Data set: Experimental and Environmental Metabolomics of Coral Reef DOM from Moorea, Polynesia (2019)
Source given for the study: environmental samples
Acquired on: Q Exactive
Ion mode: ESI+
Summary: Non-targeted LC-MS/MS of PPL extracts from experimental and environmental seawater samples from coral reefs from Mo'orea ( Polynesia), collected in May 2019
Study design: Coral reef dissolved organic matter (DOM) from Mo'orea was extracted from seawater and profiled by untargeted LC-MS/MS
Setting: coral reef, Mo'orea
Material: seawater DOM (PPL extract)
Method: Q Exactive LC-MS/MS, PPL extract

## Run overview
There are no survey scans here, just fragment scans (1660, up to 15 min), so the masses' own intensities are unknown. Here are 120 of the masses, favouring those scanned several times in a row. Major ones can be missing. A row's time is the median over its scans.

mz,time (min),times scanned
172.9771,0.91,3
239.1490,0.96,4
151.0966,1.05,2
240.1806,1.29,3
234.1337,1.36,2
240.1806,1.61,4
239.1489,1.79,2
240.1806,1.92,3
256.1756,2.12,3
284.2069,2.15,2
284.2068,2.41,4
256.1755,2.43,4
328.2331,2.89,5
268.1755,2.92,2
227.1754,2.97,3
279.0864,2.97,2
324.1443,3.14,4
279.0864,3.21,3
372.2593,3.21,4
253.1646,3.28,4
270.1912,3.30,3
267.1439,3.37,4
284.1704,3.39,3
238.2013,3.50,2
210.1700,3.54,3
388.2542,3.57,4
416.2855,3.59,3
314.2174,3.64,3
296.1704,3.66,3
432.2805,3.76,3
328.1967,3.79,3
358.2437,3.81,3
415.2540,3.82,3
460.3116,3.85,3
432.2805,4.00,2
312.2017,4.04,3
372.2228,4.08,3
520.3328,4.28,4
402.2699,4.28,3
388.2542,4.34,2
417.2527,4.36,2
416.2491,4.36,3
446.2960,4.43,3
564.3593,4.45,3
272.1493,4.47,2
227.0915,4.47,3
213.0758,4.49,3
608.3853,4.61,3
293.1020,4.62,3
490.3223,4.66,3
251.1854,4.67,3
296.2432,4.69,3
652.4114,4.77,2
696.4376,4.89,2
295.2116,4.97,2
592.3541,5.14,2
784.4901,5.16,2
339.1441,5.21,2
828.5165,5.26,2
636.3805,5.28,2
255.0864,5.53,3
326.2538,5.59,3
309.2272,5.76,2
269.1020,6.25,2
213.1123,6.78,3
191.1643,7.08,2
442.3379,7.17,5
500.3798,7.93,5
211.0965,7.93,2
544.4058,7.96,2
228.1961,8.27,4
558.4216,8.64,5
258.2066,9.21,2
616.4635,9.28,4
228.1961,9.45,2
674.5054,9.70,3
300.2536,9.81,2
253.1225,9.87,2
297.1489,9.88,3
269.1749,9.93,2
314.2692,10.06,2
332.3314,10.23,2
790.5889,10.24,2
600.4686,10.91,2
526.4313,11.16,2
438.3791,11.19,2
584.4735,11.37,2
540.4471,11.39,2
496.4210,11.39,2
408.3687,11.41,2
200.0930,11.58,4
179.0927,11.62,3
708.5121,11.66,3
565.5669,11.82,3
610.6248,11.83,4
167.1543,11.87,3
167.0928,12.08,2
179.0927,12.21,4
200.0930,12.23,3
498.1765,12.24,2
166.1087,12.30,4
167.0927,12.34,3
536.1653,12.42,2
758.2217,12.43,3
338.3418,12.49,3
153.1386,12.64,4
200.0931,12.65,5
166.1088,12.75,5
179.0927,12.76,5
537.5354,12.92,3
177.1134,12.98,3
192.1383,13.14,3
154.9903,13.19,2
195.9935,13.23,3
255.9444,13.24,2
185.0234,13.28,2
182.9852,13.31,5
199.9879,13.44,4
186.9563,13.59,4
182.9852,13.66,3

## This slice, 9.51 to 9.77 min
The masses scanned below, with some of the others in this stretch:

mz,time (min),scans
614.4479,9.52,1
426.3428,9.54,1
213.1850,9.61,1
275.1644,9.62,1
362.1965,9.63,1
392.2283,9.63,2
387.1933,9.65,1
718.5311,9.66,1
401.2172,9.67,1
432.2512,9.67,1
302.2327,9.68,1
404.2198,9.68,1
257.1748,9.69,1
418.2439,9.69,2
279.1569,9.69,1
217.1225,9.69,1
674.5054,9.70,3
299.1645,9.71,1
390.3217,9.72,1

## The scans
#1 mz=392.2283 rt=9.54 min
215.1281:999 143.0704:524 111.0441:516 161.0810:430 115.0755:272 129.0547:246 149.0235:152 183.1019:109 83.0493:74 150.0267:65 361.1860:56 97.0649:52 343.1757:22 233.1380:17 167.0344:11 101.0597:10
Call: C18H34NO8+; most likely C18H30O8 as [M+NH4]+. No structure assigned. Estimated probability 1.00.
Chance of each structure for C18H30O8 [M+NH4]+:
  0.27 COC(=O)CCCCC(=O)OCCCCOC(=O)CCCCC(=O)OC
  0.73 other
Assigned peaks:
  83.0493 C5H7O+
  97.0649 C6H9O+
  111.0441 C6H7O2+
  115.0755 C6H11O2+
  129.0547 C6H9O3+
  143.0704 C7H11O3+
  149.0235 C8H5O3+
  161.0810 C7H13O4+
  183.1019 C10H15O3+
  215.1281 C11H19O4+
  361.1860 C17H29O8+ (CH5N lost)

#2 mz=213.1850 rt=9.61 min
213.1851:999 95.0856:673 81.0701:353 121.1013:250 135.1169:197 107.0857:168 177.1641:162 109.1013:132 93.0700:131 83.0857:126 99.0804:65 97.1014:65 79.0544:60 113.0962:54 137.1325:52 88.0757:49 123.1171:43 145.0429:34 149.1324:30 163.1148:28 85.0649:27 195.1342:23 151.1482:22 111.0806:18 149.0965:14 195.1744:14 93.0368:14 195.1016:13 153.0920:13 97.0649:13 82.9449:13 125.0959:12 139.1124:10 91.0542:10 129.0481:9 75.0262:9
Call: C13H25O2+; most likely C13H24O2 as [M+H]+. No structure assigned. Estimated probability 0.89.
Assigned peaks:
  79.0544 C6H7+
  81.0701 C6H9+
  83.0857 C6H11+
  85.0649 C5H9O+
  93.0700 C7H9+
  95.0856 C7H11+
  97.1014 C7H13+
  99.0804 C6H11O+
  107.0857 C8H11+
  109.1013 C8H13+
  113.0962 C7H13O+
  123.1171 C9H15+ (C4H10O2 lost)
  135.1169 C10H15+
  137.1325 C10H17+ (C3H8O2 lost)
  149.1324 C11H17+
  177.1641 C13H21+ (2 H2O lost)
  213.1851 C13H25O2+ precursor

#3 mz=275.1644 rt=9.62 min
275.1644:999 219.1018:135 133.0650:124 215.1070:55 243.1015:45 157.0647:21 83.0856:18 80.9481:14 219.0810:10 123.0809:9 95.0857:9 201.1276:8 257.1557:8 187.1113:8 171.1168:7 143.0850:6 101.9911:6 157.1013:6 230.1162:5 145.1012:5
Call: Ion formula C17H23O3+; adduct and structure open. Estimated probability 0.96.
Assigned peaks:
  83.0856 C6H11+
  95.0857 C7H11+
  123.0809 C8H11O+
  133.0650 C9H9O+
  143.0850 C11H11+
  157.0647 C11H9O+
  157.1013 C12H13+
  171.1168 C13H15+
  187.1113 C13H15O+ (C4H8O2 lost)
  201.1276 C14H17O+ (C3H6O2 lost)
  215.1070 C14H15O2+ (C3H8O lost)
  219.1018 C13H15O3+ (C4H8 lost)
  257.1557 C17H21O2+ (H2O lost)
  275.1644 C17H23O3+ precursor

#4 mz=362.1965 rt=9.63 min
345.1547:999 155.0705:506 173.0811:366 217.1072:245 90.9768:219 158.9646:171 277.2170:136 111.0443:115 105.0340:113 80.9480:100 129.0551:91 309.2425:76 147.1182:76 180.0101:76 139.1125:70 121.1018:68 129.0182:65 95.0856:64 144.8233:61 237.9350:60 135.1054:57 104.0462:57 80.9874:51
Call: Small ions: 147.1182 C11H15+, 121.1018 C9H13+, 95.0856 C7H11+. Candidate ion formulas, none certain: C20H28NO5+, score 0.40.

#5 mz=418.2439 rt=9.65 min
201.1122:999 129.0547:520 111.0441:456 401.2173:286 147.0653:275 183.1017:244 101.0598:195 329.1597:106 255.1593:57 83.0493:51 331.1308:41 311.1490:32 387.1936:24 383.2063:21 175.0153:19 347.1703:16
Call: Ion formula C20H36NO8+; adduct and structure open. Estimated probability 1.00.
Assigned peaks:
  83.0493 C5H7O+
  101.0598 C5H9O2+
  111.0441 C6H7O2+
  129.0547 C6H9O3+
  147.0653 C6H11O4+
  183.1017 C10H15O3+
  201.1122 C10H17O4+
  255.1593 C14H23O4+
  329.1597 C16H25O7+ (C4H11NO lost)
  401.2173 C20H33O8+ (NH3 lost)

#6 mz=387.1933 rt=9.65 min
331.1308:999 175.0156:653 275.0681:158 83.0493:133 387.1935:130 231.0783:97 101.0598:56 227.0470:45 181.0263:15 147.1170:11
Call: Ion formula probably C21H27N2O5+. Estimated probability 0.75.
Assigned peaks:
  83.0493 C5H7O+
  101.0598 C5H9O2+
  227.0470 C12H7N2O3+
  231.0783 C12H11N2O3+
  275.0681 C13H11N2O5+
  331.1308 C17H19N2O5+ (C4H8 lost)
  387.1935 C21H27N2O5+ precursor

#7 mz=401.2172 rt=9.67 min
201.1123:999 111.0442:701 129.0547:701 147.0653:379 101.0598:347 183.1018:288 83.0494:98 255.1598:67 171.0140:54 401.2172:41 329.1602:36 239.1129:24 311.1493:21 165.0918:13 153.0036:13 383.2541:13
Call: Ion formula C20H33O8+; adduct and structure open. Estimated probability 1.00. Class: Carboxylic acids and derivatives.
Assigned peaks:
  83.0494 C5H7O+
  101.0598 C5H9O2+
  111.0442 C6H7O2+
  129.0547 C6H9O3+
  147.0653 C6H11O4+
  183.1018 C10H15O3+
  201.1123 C10H17O4+
  255.1598 C14H23O4+
  401.2172 C20H33O8+ precursor

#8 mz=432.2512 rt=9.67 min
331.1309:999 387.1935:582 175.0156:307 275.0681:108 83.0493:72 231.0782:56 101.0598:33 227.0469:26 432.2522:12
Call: Losses from the precursor: C2H7N to 387.1935. Candidate ion formulas, none certain: C21H39NO6P+, score 0.37.

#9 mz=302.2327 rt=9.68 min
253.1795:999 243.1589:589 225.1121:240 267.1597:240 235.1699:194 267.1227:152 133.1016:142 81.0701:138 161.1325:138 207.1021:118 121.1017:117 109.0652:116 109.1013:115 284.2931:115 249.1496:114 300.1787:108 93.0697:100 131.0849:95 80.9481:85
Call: Ion formula probably C16H32NO4+. Estimated probability 0.70.
Chance of each structure for C16H28O4 [M+NH4]+:
  0.14 COC(=O)CCCC1CCCC2(OC(C)C(C)O2)C1C
  0.86 other
Assigned peaks:
  81.0701 C6H9+
  93.0697 C7H9+
  109.0652 C7H9O+
  109.1013 C8H13+
  121.1017 C9H13+
  131.0849 C10H11+
  133.1016 C10H13+
  161.1325 C12H17+
  235.1699 C15H23O2+
  243.1589 C13H23O4+ (C3H9N lost)
  253.1795 C15H25O3+

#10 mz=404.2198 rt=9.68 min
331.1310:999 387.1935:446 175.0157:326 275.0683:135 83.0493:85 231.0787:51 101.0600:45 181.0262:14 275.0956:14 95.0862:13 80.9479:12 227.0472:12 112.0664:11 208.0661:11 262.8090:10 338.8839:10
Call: Likely metal adduct ion. Estimated probability 0.57.

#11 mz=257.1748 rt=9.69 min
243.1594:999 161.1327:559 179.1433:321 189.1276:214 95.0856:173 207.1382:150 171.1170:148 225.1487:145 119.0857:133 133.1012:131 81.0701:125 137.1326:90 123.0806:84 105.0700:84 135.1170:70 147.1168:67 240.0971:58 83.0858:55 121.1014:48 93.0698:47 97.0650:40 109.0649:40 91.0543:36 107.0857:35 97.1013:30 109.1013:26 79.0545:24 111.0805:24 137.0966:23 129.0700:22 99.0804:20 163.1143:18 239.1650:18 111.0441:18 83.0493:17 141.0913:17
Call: Tentatively the lipid FA 13:2;O2 methyl ester (C14H24O4, [M+H]+). Estimated probability 0.56.
Assigned peaks:
  81.0701 C6H9+
  83.0858 C6H11+
  93.0698 C7H9+
  95.0856 C7H11+
  105.0700 C8H9+
  119.0857 C9H11+
  121.1014 C9H13+
  123.0806 C8H11O+
  133.1012 C10H13+
  135.1170 C10H15+
  137.1326 C10H17+
  147.1168 C11H15+
  161.1327 C12H17+
  171.1170 C13H15+
  179.1433 C12H19O+ (C2H6O3 lost)
  189.1276 C13H17O+
  207.1382 C13H19O2+
  225.1487 C13H21O3+ (CH4O lost)
  243.1594 C13H23O4+ (CH2 lost)

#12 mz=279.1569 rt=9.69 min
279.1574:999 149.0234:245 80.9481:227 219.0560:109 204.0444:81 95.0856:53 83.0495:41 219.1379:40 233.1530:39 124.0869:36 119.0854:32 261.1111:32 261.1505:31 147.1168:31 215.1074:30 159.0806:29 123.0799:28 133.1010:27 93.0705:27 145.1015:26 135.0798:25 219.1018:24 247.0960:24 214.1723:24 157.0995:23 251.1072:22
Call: Elutes with scan 11, and the two masses fit one molecule, C14H24O4, as [M+H]+ there and [M+Na]+ here. So this ion is probably C14H24NaO4+.

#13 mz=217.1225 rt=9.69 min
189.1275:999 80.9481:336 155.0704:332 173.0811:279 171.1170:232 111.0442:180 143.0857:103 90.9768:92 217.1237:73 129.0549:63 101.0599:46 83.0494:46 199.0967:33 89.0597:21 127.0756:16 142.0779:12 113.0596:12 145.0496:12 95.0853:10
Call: Ion formula probably C14H17O2+. Estimated probability 0.77.
Assigned peaks:
  83.0494 C5H7O+
  101.0599 C5H9O2+
  111.0442 C6H7O2+
  143.0857 C11H11+ (C3H6O2 lost)
  171.1170 C13H15+ (CH2O2 lost)
  189.1275 C13H17O+ (CO lost)
  217.1237 C14H17O2+ precursor

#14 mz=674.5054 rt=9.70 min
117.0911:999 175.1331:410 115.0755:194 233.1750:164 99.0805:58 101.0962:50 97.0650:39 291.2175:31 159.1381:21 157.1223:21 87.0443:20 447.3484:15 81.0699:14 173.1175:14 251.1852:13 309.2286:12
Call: [M+NH4]+ of C33H68O12, probably PPG (11), CC(O)COC(C)COC(C)COC(C)COC(C)COC(C)COC(C)COC(C)COC(C)COC(C)COC(C)CO. Estimated probability 0.71. Class: Organooxygen compounds.
Chance of each structure for C33H68O12 [M+NH4]+:
  0.71 PPG (11), CC(O)COC(C)COC(C)COC(C)COC(C)COC(C)COC(C)COC(C)COC(C)COC(C)COC(C)CO
  0.29 other
Assigned peaks:
  99.0805 C6H11O+
  101.0962 C6H13O+
  115.0755 C6H11O2+
  117.0911 C6H13O2+
  175.1331 C9H19O3+
  233.1750 C12H25O4+

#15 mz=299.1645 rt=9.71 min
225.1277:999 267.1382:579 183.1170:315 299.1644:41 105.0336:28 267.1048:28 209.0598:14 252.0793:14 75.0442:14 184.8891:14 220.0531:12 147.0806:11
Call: C19H23O3+; most likely C19H22O3 as [M+H]+. No structure assigned. Estimated probability 0.73.
Assigned peaks:
  183.1170 C14H15+
  225.1277 C16H17O+ (C3H6O2 lost)
  267.1382 C18H19O2+ (CH4O lost)
  299.1644 C19H23O3+ precursor

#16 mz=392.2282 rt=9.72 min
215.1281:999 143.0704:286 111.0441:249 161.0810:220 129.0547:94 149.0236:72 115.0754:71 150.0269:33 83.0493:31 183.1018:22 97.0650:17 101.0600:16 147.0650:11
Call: C18H34NO8+; most likely C18H30O8 as [M+NH4]+. No structure assigned. Estimated probability 0.99.
Chance of each structure for C18H30O8 [M+NH4]+:
  0.27 COC(=O)CCCCC(=O)OCCCCOC(=O)CCCCC(=O)OC
  0.73 other
Assigned peaks:
  111.0441 C6H7O2+
  115.0754 C6H11O2+
  129.0547 C6H9O3+
  143.0704 C7H11O3+
  149.0236 C8H5O3+
  161.0810 C7H13O4+
  215.1281 C11H19O4+

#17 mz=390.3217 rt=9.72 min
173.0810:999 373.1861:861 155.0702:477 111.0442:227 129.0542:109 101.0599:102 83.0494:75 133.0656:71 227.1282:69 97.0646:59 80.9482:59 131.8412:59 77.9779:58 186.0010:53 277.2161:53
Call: C21H44NO5+; most likely C21H40O5 as [M+NH4]+. No structure assigned. A better scan would help confirm this. Estimated probability 0.70.
Assigned peaks:
  83.0494 C5H7O+
  97.0646 C6H9O+
  101.0599 C5H9O2+
  111.0442 C6H7O2+
  129.0542 C6H9O3+
  133.0656 C9H9O+
  155.0702 C8H11O3+
  173.0810 C8H13O4+
  277.2161 C18H29O2+

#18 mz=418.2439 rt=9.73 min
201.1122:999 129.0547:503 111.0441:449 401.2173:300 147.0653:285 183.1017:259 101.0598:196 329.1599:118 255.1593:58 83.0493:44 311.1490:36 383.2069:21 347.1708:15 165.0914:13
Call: Ion formula C20H36NO8+; adduct and structure open. Estimated probability 1.00.
Assigned peaks:
  83.0493 C5H7O+
  101.0598 C5H9O2+
  111.0441 C6H7O2+
  129.0547 C6H9O3+
  147.0653 C6H11O4+
  183.1017 C10H15O3+
  201.1122 C10H17O4+
  255.1593 C14H23O4+
  329.1599 C16H25O7+ (C4H11NO lost)
  401.2173 C20H33O8+ (NH3 lost)

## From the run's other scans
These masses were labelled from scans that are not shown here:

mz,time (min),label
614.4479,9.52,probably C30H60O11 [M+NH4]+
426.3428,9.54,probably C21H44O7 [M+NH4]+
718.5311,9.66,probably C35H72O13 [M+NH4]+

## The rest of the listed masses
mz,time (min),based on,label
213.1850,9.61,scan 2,probably C13H24O2 [M+H]+
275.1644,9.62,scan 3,C17H23O3+
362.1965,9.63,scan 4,no label
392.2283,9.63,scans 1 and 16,probably C18H30O8 [M+NH4]+
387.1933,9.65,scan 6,tentatively C21H27N2O5+
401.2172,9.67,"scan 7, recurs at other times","C20H33O8+ (perhaps background, or a peak's tail)"
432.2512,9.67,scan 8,no label
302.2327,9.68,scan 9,tentatively C16H32NO4+
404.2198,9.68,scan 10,probably a metal adduct ion
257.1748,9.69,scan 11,"tentatively FA 13:2;O2 methyl ester, C14H24O4 [M+H]+"
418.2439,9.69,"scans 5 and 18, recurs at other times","C20H36NO8+ (perhaps background, or a peak's tail)"
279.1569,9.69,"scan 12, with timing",probably [M+Na]+ of the molecule that gives 257.1748 (tentatively FA 13:2;O2 methyl ester)
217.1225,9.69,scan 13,tentatively C14H17O2+
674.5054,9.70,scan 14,"likely PPG (11), C33H68O12 [M+NH4]+, usually a lab contaminant"
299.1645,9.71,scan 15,probably C19H22O3 [M+H]+
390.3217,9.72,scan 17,probably C21H40O5 [M+NH4]+

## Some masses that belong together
- At 9.69 min, 2 masses probably come from one molecule, tentatively FA 13:2;O2 methyl ester (C14H24O4): 257.1748 [M+H]+ and 279.1569 [M+Na]+.